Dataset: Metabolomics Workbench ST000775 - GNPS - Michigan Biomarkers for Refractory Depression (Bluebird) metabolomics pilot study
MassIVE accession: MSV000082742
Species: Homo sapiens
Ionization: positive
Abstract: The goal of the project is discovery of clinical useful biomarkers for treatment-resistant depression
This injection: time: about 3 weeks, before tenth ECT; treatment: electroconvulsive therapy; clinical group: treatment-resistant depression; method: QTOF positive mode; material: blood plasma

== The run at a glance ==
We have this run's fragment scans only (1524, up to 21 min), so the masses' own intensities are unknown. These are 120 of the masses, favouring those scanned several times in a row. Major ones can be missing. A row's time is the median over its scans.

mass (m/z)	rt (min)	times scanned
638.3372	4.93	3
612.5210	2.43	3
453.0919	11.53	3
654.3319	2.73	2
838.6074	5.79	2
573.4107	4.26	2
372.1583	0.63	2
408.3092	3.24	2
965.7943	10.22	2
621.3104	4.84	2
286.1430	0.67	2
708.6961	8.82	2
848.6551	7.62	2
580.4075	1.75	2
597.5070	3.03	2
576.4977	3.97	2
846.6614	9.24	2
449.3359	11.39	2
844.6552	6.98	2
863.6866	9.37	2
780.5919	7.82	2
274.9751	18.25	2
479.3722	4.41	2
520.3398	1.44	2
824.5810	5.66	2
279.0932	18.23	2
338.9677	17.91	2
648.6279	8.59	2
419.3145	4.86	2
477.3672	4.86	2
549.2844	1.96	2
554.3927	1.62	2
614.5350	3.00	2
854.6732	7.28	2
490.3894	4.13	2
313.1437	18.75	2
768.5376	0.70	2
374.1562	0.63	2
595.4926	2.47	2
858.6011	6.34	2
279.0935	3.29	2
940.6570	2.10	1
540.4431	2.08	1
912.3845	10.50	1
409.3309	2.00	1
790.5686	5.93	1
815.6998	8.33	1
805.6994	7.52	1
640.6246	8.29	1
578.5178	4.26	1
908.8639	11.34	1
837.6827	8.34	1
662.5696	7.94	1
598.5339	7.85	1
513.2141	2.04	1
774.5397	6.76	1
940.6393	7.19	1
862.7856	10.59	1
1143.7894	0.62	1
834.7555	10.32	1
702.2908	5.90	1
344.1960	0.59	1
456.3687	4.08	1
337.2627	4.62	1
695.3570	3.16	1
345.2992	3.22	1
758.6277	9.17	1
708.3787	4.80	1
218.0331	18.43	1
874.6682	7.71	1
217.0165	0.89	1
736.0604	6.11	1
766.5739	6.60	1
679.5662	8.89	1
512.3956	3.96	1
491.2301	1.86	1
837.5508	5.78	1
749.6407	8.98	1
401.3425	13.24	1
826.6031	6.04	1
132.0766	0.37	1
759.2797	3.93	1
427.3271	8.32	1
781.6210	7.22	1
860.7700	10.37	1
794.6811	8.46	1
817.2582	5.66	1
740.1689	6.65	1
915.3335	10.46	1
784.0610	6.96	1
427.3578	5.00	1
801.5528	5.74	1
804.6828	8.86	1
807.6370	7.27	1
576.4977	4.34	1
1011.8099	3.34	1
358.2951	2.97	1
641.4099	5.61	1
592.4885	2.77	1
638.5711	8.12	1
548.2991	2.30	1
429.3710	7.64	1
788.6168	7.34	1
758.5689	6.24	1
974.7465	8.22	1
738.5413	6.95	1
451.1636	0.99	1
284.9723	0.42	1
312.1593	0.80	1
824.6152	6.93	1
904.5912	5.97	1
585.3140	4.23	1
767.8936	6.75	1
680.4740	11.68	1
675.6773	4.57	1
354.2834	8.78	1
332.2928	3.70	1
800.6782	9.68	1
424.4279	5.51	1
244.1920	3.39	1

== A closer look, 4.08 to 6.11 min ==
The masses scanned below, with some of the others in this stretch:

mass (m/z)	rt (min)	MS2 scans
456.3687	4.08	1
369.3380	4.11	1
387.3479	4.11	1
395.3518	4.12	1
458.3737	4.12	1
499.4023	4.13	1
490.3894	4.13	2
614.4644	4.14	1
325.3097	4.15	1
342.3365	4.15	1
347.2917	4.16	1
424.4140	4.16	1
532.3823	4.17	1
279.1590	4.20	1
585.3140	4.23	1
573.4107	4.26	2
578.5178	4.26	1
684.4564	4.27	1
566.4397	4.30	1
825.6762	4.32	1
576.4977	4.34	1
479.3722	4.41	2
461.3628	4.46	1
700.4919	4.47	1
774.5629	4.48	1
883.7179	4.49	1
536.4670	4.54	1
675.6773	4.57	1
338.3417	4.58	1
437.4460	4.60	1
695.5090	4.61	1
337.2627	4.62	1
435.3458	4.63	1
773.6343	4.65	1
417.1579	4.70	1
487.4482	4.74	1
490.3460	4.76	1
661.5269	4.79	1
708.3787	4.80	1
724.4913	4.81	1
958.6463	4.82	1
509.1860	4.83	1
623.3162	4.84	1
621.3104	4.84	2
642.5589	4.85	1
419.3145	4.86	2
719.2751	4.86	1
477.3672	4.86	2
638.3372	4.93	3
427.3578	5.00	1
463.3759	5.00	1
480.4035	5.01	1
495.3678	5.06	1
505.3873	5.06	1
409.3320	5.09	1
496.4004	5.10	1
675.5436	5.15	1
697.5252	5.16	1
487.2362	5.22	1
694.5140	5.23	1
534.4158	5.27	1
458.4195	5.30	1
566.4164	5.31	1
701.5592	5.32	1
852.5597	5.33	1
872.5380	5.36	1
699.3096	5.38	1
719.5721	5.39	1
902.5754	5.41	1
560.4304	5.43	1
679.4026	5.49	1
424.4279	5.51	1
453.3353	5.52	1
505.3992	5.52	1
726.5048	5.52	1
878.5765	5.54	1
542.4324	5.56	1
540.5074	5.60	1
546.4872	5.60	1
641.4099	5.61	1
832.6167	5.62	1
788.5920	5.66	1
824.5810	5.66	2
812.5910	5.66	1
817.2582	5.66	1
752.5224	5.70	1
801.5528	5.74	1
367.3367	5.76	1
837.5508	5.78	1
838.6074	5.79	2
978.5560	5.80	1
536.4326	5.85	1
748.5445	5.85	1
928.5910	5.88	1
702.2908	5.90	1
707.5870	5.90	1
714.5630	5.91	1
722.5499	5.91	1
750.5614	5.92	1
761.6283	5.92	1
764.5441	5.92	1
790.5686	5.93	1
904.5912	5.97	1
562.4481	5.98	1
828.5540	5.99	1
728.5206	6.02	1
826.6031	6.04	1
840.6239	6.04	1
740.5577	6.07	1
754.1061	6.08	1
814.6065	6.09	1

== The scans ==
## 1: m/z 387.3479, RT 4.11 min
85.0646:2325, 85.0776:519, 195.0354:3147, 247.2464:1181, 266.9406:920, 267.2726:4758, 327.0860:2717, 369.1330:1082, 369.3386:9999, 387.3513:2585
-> Tentative composition C23H47O4+. A better scan would help confirm this.

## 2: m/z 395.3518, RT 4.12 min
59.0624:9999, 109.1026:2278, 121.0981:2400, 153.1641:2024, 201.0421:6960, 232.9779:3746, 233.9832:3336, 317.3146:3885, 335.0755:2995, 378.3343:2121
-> Low-mass fragments fit 153.1641 C11H21+. No formula scored well. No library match.

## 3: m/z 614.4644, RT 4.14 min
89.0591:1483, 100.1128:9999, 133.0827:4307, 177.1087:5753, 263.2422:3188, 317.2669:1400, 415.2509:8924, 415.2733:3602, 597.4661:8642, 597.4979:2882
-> Low-mass fragments fit 100.1128 C6H14N+, 89.0591 C4H9O2+. No formula scored well. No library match.

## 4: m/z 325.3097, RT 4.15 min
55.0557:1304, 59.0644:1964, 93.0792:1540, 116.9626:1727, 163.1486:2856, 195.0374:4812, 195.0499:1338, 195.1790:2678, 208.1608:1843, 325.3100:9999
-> Tentative composition C21H41O2+. A better scan would help confirm this.

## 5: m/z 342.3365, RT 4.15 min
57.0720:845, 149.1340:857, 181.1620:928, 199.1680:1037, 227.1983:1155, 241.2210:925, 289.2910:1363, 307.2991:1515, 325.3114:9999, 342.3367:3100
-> Tentative composition C21H44NO2+. A better scan would help confirm this. Confidence 0.87.
Annotated peaks: m/z 289.2910 C21H37+ (2 H2O + NH3 lost) | m/z 307.2991 C21H39O+ (H2O + NH3 lost) | m/z 325.3114 C21H41O2+ (NH3 lost) | m/z 342.3367 C21H44NO2+ precursor

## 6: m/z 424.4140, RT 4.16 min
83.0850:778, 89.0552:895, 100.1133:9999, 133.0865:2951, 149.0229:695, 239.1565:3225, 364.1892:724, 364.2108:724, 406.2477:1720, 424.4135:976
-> Low-mass fragments fit 133.0865 C6H13O3+, 83.0850 C6H11+. Commonly read as 133.0865 (polyethylene glycol unit), though other structures fit. No formula scored well. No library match.

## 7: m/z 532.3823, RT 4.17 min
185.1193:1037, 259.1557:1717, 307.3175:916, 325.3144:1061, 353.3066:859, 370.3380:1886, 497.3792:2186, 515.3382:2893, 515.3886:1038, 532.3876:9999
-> No formula scored well. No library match.

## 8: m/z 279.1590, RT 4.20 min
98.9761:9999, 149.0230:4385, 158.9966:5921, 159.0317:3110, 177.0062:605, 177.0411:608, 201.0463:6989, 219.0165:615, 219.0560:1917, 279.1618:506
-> Reads as calcium adduct ion (CaC10H27N2O4+). Confidence 0.73.

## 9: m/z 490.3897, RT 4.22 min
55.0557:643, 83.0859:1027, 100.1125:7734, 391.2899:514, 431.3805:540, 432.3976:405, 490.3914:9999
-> Tentative composition C30H52NO4+. A better scan would help confirm this. Confidence 0.87.
Annotated peaks: m/z 83.0859 C6H11+ | m/z 100.1125 C6H14N+ | m/z 490.3914 C30H52NO4+ precursor
Possible structures (probability): Echinocystic acid, CC1(C)CCC2(C(=O)O)C(O)CC3(C)C(=CCC4C5(C)CCC(O)C(C)(C)C5CCC43C)C2C1 as [M+NH4]+, p=0.07 | CC(O)C(O)COC1CCC2(C)C(CCC3C2CCC2(C)C3CCCN2C(=O)C2CCCCC2)C1 as [M+H]+, p=0.03 | none of these, p=0.90

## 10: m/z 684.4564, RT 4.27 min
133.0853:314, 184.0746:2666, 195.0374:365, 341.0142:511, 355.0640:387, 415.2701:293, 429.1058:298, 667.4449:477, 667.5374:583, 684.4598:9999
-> Precursor ion composition C37H67NO8P+; no structure assigned.
Annotated peaks: m/z 184.0746 C5H15NO4P+ | m/z 684.4598 C37H67NO8P+ precursor

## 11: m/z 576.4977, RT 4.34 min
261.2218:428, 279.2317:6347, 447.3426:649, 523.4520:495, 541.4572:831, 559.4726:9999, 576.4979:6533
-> C36H66NO4+; most likely C36H62O4 as [M+NH4]+. No structure assigned. Confidence 0.97. Class: Fatty Acyls.
Annotated peaks: m/z 261.2218 C18H29O+ | m/z 279.2317 C18H31O2+ | m/z 523.4520 C36H59O2+ (2 H2O + NH3 lost) | m/z 559.4726 C36H63O4+ (NH3 lost) | m/z 576.4979 C36H66NO4+ precursor

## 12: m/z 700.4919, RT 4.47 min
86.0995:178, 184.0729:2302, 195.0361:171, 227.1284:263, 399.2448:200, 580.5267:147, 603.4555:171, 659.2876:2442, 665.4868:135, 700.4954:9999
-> Level 3: PC 30:3 | C38H70NO8P | [M+H]+. Sum composition; the individual chains are not resolved.
Annotated peaks: m/z 184.0729 C5H15NO4P+ | m/z 227.1284 C12H19O4+ | m/z 603.4555 C37H64O4P+ | m/z 700.4954 C38H71NO8P+ precursor

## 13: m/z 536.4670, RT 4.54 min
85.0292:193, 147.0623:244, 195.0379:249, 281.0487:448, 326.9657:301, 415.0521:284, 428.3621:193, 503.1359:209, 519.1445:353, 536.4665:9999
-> Low-mass fragments fit 85.0292 C4H5O2+. No formula scored well. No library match.

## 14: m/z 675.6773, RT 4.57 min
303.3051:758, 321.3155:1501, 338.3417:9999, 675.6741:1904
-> Composition C44H87N2O2+; not identified further. Confidence 0.98. Class: Fatty Acyls.
Annotated peaks: m/z 303.3051 C22H39+ | m/z 321.3155 C22H41O+ | m/z 338.3417 C22H44NO+ | m/z 675.6741 C44H87N2O2+ precursor

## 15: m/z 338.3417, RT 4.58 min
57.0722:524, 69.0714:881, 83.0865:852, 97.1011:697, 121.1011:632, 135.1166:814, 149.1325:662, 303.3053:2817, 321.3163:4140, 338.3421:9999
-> Composition C22H44NO+; not identified further. Confidence 1.00.
Annotated peaks: m/z 83.0865 C6H11+ | m/z 97.1011 C7H13+ | m/z 121.1011 C9H13+ | m/z 135.1166 C10H15+ | m/z 149.1325 C11H17+ | m/z 303.3053 C22H39+ (H2O + NH3 lost) | m/z 321.3163 C22H41O+ (NH3 lost) | m/z 338.3421 C22H44NO+ precursor

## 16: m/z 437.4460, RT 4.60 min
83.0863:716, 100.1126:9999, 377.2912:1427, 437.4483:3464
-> C28H57N2O+; most likely C28H56N2O as [M+H]+. No structure assigned. Confidence 0.95.
Annotated peaks: m/z 83.0863 C6H11+ | m/z 100.1126 C6H14N+ | m/z 437.4483 C28H57N2O+ precursor

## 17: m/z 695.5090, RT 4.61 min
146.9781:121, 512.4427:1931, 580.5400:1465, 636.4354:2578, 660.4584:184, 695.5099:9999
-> [M+Na]+ of SM 32:2;O2, C37H73N2O6P. Confidence 0.96.
Annotated peaks: m/z 512.4427 C32H59NNaO2+ (C5H14NO4P lost) | m/z 636.4354 C34H64NNaO6P+ (C3H9N lost) | m/z 695.5099 C37H73N2NaO6P+ precursor

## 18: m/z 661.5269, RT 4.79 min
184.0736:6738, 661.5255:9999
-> SM 31:1;O2, C36H73N2O6P, [M+H]+; sphingomyelin by its class-specific fragments. Only the total of carbons and double bonds is known.
Annotated peaks: m/z 184.0736 C5H15NO4P+ | m/z 661.5255 C36H74N2O6P+ precursor

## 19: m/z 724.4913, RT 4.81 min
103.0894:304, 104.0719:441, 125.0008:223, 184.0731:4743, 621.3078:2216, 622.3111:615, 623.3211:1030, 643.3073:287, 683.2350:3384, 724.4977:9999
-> Lipid: PC 32:5 (C40H70NO8P, [M+H]+).
Annotated peaks: m/z 125.0008 C2H6O4P+ | m/z 184.0731 C5H15NO4P+ | m/z 724.4977 C40H71NO8P+ precursor

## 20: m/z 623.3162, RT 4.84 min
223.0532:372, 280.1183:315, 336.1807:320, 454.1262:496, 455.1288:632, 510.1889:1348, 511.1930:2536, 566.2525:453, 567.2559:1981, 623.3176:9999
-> Tentative composition C33H51O7P2+. What was isolated is the M+2 isotope of that ion.

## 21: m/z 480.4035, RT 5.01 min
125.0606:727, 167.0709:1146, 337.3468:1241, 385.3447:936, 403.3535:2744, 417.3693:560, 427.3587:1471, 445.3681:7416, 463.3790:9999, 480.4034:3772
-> C29H54NO4+; most likely C29H50O4 as [M+NH4]+. No structure assigned. Confidence 0.95.
Annotated peaks: m/z 125.0606 C7H9O2+ | m/z 167.0709 C9H11O3+ | m/z 337.3468 C23H45O+ (C6H9NO3 lost) | m/z 427.3587 C29H47O2+ (2 H2O + NH3 lost) | m/z 445.3681 C29H49O3+ (H2O + NH3 lost) | m/z 463.3790 C29H51O4+ (NH3 lost) | m/z 480.4034 C29H54NO4+ precursor
Possible structures for C29H50O4 [M+NH4]+ (probability): CC1=C(CCC(C)(O)CCCC(C)CCCC(C)CCCC(C)C)C(=O)C2(C)OC2(C)C1=O, p=0.16 | Alpha-Tocospiro A, CC(=O)C1(O)C(C)=C(C)C(=O)C12CCC(C)(CCCC(C)CCCC(C)CCCC(C)C)O2, p=0.15 | CC1=C(C)C(=O)C2(CCC(C)(O)CCCC(C)CCCC(C)CCCC(C)C)OC2(C)C1=O, p=0.10 | CC1=C2CCC(C)(CCCC(C)CCCC(C)CCCC(C)C)OC23OC3(C)C(C)(O)C1=O, p=0.07 | CC(=O)C12OC(C)(CCCC(C)CCCC(C)CCCC(C)C)CCC1(O)C(=O)C(C)=C2C, p=0.05 | none of these, p=0.47

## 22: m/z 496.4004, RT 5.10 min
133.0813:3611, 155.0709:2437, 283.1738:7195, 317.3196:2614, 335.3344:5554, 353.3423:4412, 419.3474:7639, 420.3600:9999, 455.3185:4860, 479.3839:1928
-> Low-mass fragments fit 155.0709 C8H11O3+. No formula scored well. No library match.

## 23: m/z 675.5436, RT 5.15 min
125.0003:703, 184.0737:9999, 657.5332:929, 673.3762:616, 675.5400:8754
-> Level 3: SM 32:1;O2 | C37H75N2O6P | [M+H]+.
Annotated peaks: m/z 125.0003 C2H6O4P+ | m/z 184.0737 C5H15NO4P+ | m/z 657.5332 C37H74N2O5P+ (H2O lost) | m/z 675.5400 C37H76N2O6P+ precursor

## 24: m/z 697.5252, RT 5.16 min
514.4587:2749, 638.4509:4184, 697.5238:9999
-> Comes out with scan 23, and the two masses fit one molecule, C37H75N2O6P, as [M+H]+ there and [M+Na]+ here. [M+Na]+ of SM 32:1;O2, C37H75N2O6P. Confidence 0.97.
Annotated peaks: m/z 514.4587 C32H61NNaO2+ (C5H14NO4P lost) | m/z 638.4509 C34H66NNaO6P+ (C3H9N lost) | m/z 697.5238 C37H75N2NaO6P+ precursor

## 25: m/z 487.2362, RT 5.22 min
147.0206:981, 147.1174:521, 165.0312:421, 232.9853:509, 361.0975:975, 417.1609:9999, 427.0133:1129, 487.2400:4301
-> C24H41O6P2+; most likely C24H40O6P2 as [M+H]+. No structure assigned. Confidence 0.76.
Annotated peaks: m/z 147.0206 C5H8O3P+ | m/z 147.1174 C11H15+ | m/z 361.0975 C15H23O6P2+ (C9H18 lost) | m/z 417.1609 C19H31O6P2+ (C5H10 lost) | m/z 487.2400 C24H41O6P2+ precursor
Possible structures for C24H40O6P2 [M+H]+ (probability): CC(C)(C)COP1OCC2(CO1)COP(Oc1ccc(C(C)(C)C)cc1C(C)(C)C)OC2 (in silico), p=0.20 | none of these, p=0.80

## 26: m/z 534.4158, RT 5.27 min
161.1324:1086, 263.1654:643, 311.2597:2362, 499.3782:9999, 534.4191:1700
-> C32H56NO5+; most likely C32H52O5 as [M+NH4]+. No structure assigned. Confidence 0.98.
Annotated peaks: m/z 161.1324 C12H17+ | m/z 263.1654 C16H23O3+ | m/z 311.2597 C19H35O3+ | m/z 499.3782 C32H51O4+ (H2O + NH3 lost) | m/z 534.4191 C32H56NO5+ precursor

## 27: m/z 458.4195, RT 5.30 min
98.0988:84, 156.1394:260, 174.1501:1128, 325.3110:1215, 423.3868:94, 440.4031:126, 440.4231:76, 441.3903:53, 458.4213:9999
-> C27H56NO4+; most likely C27H55NO4 as [M+H]+. No structure assigned. Confidence 0.94. Class: Fatty Acyls.
Annotated peaks: m/z 156.1394 C9H18NO+ | m/z 174.1501 C9H20NO2+ | m/z 325.3110 C21H41O2+ (C6H15NO2 lost) | m/z 458.4213 C27H56NO4+ precursor
Possible structures for C27H55NO4 [M+H]+ (probability): CCCCCCCCCCCCCCCCCC(=O)OC(C)CN(CC(C)O)CC(C)O (in silico), p=0.10 | none of these, p=0.90

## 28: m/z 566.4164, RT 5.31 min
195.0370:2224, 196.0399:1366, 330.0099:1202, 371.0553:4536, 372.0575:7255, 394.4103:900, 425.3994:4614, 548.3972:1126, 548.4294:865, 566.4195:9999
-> lysophosphatidylethanolamine; LPE 24:0; C29H60NO7P; [M+H]+. The spectrum gives chain length, not branching or attachment site.
Annotated peaks: m/z 425.3994 C27H53O3+ (C2H8NO4P lost) | m/z 566.4195 C29H61NO7P+ precursor

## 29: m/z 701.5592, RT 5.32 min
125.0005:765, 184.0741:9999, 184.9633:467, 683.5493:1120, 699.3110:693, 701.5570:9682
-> sphingomyelin; SM 34:2;O2; C39H77N2O6P; [M+H]+.
Annotated peaks: m/z 125.0005 C2H6O4P+ | m/z 184.0741 C5H15NO4P+ | m/z 683.5493 C39H76N2O5P+ (H2O lost) | m/z 701.5570 C39H78N2O6P+ precursor

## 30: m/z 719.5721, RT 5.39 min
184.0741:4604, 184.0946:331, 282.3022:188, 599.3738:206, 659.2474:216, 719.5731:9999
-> Tentatively the lipid SM 34:1;O3 (C39H79N2O7P, [M+H]+). Confidence 0.53.
Annotated peaks: m/z 184.0741 C5H15NO4P+ | m/z 719.5731 C39H80N2O7P+ precursor

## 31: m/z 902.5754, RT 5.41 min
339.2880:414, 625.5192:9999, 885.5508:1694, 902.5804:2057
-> C47H85NO13P+; most likely C47H81O13P as [M+NH4]+. No structure assigned. Confidence 1.00.
Annotated peaks: m/z 885.5508 C47H82O13P+ (NH3 lost) | m/z 902.5804 C47H85NO13P+ precursor

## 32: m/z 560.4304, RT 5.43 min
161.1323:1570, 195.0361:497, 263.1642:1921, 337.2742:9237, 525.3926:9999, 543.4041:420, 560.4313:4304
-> C34H58NO5+; most likely C34H54O5 as [M+NH4]+. No structure assigned. Confidence 0.98. Class: Prenol lipids.
Annotated peaks: m/z 161.1323 C12H17+ | m/z 263.1642 C16H23O3+ | m/z 337.2742 C21H37O3+ | m/z 525.3926 C34H53O4+ (H2O + NH3 lost) | m/z 543.4041 C34H55O5+ (NH3 lost) | m/z 560.4313 C34H58NO5+ precursor
Possible structures for C34H54O5 [M+NH4]+ (probability): CCCCCC=CCC=CCCCCCCCC(=O)OC(CO)COC(=O)C(C)c1ccc(CC(C)C)cc1 (in silico), p=0.07 | CCCCCC=CCC=CCCCCCCCC(=O)OCC(O)COC(=O)C(C)c1ccc(CC(C)C)cc1 (in silico), p=0.04 | CCCCCC=CCC=CCCCCCCCC(=O)OCC(CO)OC(=O)C(C)c1ccc(CC(C)C)cc1 (in silico), p=0.04 | none of these, p=0.85

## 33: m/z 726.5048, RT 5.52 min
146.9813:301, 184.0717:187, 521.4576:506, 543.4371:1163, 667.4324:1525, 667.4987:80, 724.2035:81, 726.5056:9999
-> [M+Na]+ of PC 30:1, C38H74NO8P. Confidence 0.98.
Annotated peaks: m/z 146.9813 C2H5NaO4P+ | m/z 543.4371 C33H60NaO4+ (C5H14NO4P lost) | m/z 667.4324 C35H65NaO8P+ (C3H9N lost) | m/z 726.5056 C38H74NNaO8P+ precursor

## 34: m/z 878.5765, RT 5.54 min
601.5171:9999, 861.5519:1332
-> [M+NH4]+ of PI 36:3, C45H81O13P (rule-based lipid annotation).
Annotated peaks: m/z 601.5171 C39H69O4+ | m/z 861.5519 C45H82O13P+ (NH3 lost)

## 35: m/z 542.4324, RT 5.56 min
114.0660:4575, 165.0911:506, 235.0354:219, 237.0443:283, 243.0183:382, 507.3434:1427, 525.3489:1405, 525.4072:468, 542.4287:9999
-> Neutral losses: NH3 to 525.4072. Low-mass fragments fit 114.0660 C4H8N3O+. No formula scored well. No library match.

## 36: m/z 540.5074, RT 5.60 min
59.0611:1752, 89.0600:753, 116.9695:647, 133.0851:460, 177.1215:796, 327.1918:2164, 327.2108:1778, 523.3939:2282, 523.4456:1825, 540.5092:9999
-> Low-mass fragments fit 89.0600 C4H9O2+, 59.0611 C2H7N2+. Commonly read as 89.0600 (polyethylene glycol unit), though other structures fit. No formula scored well. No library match.

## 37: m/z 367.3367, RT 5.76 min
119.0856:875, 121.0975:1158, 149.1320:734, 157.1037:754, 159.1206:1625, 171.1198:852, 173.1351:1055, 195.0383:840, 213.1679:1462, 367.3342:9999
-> Low-mass fragments fit 149.1320 C11H17+, 121.0975 C4H13N2O2+, 119.0856 C9H11+. No formula scored well. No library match.

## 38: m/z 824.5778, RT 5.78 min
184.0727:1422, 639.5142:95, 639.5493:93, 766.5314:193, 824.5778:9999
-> C46H83NO9P+; most likely C46H82NO9P as [M+H]+. No structure assigned. Confidence 0.82.
Annotated peaks: m/z 184.0727 C5H15NO4P+ | m/z 639.5493 C39H76O4P+ (C7H7NO5 lost) | m/z 824.5778 C46H83NO9P+ precursor

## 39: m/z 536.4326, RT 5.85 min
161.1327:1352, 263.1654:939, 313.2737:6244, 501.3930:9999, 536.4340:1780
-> Candidate ion formulas, none certain: C32H58NO5+, score 0.57. Under C32H58NO5+: peaks explained: 501.3930 C32H53O4+, 313.2737 C19H37O3+, 263.1654 C16H23O3+, 161.1327 C12H17+. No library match.

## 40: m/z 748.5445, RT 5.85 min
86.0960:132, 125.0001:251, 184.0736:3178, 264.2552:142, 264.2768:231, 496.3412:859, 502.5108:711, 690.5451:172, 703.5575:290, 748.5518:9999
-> Tentatively the lipid PS O-34:1 (C40H78NO9P, [M+H]+). Confidence 0.56.
Annotated peaks: m/z 86.0960 C5H12N+ | m/z 125.0001 C2H6O4P+ | m/z 184.0736 C5H15NO4P+ | m/z 496.3412 C24H51NO7P+ | m/z 690.5451 C38H77NO7P+ (C2H2O2 lost) | m/z 748.5518 C40H79NO9P+ precursor

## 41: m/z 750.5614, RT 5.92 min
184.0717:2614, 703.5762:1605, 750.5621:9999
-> Tentative composition C40H81NO9P+.

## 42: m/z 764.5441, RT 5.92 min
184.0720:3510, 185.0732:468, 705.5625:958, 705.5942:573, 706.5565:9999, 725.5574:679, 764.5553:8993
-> Tentative composition C40H79NO10P+.

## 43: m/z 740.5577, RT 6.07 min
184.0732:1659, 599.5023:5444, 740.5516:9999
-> Candidate ion formulas, none certain: C42H79NO7P+, score 0.72. If right, neutral C42H78NO7P, [M+H]+. Under C42H79NO7P+: fragments: 599.5023 C39H67O4+, 184.0732 C5H15NO4P+. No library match.

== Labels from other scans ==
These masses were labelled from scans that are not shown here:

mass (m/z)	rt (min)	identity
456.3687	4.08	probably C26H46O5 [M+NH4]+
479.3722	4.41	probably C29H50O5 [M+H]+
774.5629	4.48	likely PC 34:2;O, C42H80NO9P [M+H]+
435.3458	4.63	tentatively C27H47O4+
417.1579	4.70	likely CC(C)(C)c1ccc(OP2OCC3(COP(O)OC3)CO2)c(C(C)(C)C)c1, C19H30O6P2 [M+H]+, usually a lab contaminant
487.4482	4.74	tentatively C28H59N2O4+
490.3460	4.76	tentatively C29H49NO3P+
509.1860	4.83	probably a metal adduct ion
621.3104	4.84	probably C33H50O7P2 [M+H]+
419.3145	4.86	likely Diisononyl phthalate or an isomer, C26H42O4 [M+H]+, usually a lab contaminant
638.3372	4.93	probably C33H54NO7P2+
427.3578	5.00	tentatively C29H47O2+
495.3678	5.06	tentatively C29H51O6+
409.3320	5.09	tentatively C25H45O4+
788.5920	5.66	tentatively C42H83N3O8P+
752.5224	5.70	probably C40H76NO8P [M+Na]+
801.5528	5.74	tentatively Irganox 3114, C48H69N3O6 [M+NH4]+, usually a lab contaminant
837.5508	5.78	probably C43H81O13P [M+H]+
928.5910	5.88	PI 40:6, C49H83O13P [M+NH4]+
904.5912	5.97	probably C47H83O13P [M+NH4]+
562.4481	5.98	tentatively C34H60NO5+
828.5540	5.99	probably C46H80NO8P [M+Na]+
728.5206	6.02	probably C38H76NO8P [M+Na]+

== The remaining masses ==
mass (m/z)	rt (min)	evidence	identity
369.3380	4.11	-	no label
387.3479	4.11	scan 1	tentatively C23H47O4+
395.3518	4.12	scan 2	no label
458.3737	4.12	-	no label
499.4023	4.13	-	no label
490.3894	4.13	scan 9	tentatively C30H52NO4+
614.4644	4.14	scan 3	no label
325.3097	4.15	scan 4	tentatively C21H41O2+
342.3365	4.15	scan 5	tentatively C21H44NO2+
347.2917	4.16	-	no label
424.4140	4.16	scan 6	no label
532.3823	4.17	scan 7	no label
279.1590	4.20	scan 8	probably a calcium adduct ion
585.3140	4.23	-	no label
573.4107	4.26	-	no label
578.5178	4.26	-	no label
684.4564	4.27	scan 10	C37H67NO8P+
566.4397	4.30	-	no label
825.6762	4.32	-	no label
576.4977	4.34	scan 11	probably C36H62O4 [M+NH4]+
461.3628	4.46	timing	probably [M+H-H2O]+ of the molecule that gives 479.3722 (C29H50O5)
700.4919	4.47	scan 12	PC 30:3, C38H70NO8P [M+H]+
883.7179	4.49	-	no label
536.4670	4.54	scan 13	no label
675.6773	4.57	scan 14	C44H87N2O2+
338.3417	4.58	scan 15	C22H44NO+
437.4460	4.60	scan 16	probably C28H56N2O [M+H]+
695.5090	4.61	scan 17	SM 32:2;O2, C37H73N2O6P [M+Na]+
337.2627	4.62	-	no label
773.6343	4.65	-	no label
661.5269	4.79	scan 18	SM 31:1;O2, C36H73N2O6P [M+H]+
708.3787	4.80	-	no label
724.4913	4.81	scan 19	PC 32:5, C40H70NO8P [M+H]+
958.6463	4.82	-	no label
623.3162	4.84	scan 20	perhaps an isotope peak of C33H51O7P2+
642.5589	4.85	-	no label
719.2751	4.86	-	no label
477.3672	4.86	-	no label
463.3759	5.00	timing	probably [M+H]+ of the molecule that gives 480.4035 (C29H50O4)
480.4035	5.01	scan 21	probably C29H50O4 [M+NH4]+
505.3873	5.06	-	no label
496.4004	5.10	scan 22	no label
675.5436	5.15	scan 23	SM 32:1;O2, C37H75N2O6P [M+H]+
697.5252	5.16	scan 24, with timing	probably [M+Na]+ of the molecule that gives 675.5436 (SM 32:1;O2)
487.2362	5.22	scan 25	probably C24H40O6P2 [M+H]+
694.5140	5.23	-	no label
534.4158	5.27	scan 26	probably C32H52O5 [M+NH4]+
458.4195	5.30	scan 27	probably C27H55NO4 [M+H]+
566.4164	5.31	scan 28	LPE 24:0, C29H60NO7P [M+H]+
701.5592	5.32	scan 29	SM 34:2;O2, C39H77N2O6P [M+H]+
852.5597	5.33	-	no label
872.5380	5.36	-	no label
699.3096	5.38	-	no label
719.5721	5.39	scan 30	tentatively SM 34:1;O3, C39H79N2O7P [M+H]+
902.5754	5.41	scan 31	probably C47H81O13P [M+NH4]+
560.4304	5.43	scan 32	probably C34H54O5 [M+NH4]+
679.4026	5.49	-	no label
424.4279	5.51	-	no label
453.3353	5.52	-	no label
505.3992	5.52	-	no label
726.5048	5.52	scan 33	PC 30:1, C38H74NO8P [M+Na]+
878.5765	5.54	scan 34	PI 36:3, C45H81O13P [M+NH4]+
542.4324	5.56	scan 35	no label
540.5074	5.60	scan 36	no label
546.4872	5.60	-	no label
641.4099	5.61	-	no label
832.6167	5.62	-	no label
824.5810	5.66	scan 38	probably C46H82NO9P [M+H]+
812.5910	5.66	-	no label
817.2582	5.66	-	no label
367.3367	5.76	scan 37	no label
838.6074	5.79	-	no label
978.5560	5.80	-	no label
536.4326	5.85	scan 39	no label
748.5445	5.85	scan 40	tentatively PS O-34:1, C40H78NO9P [M+H]+
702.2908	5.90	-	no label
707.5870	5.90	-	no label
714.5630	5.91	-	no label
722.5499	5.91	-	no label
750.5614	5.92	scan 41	tentatively C40H81NO9P+
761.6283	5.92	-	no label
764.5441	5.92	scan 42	tentatively C40H79NO10P+
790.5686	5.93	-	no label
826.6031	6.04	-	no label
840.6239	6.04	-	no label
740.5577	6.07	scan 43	no label
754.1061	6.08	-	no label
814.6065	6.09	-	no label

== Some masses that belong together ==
- At 4.41 min, 2 masses probably come from one molecule, C29H50O5: 479.3722 [M+H]+ and 461.3628 [M+H-H2O]+.
- At 5.01 min, 2 masses probably come from one molecule, C29H50O4: 480.4035 [M+NH4]+ and 463.3759 [M+H]+.
- At 5.15 min, 2 masses probably come from one molecule, SM 32:1;O2 (C37H75N2O6P): 675.5436 [M+H]+ and 697.5252 [M+Na]+.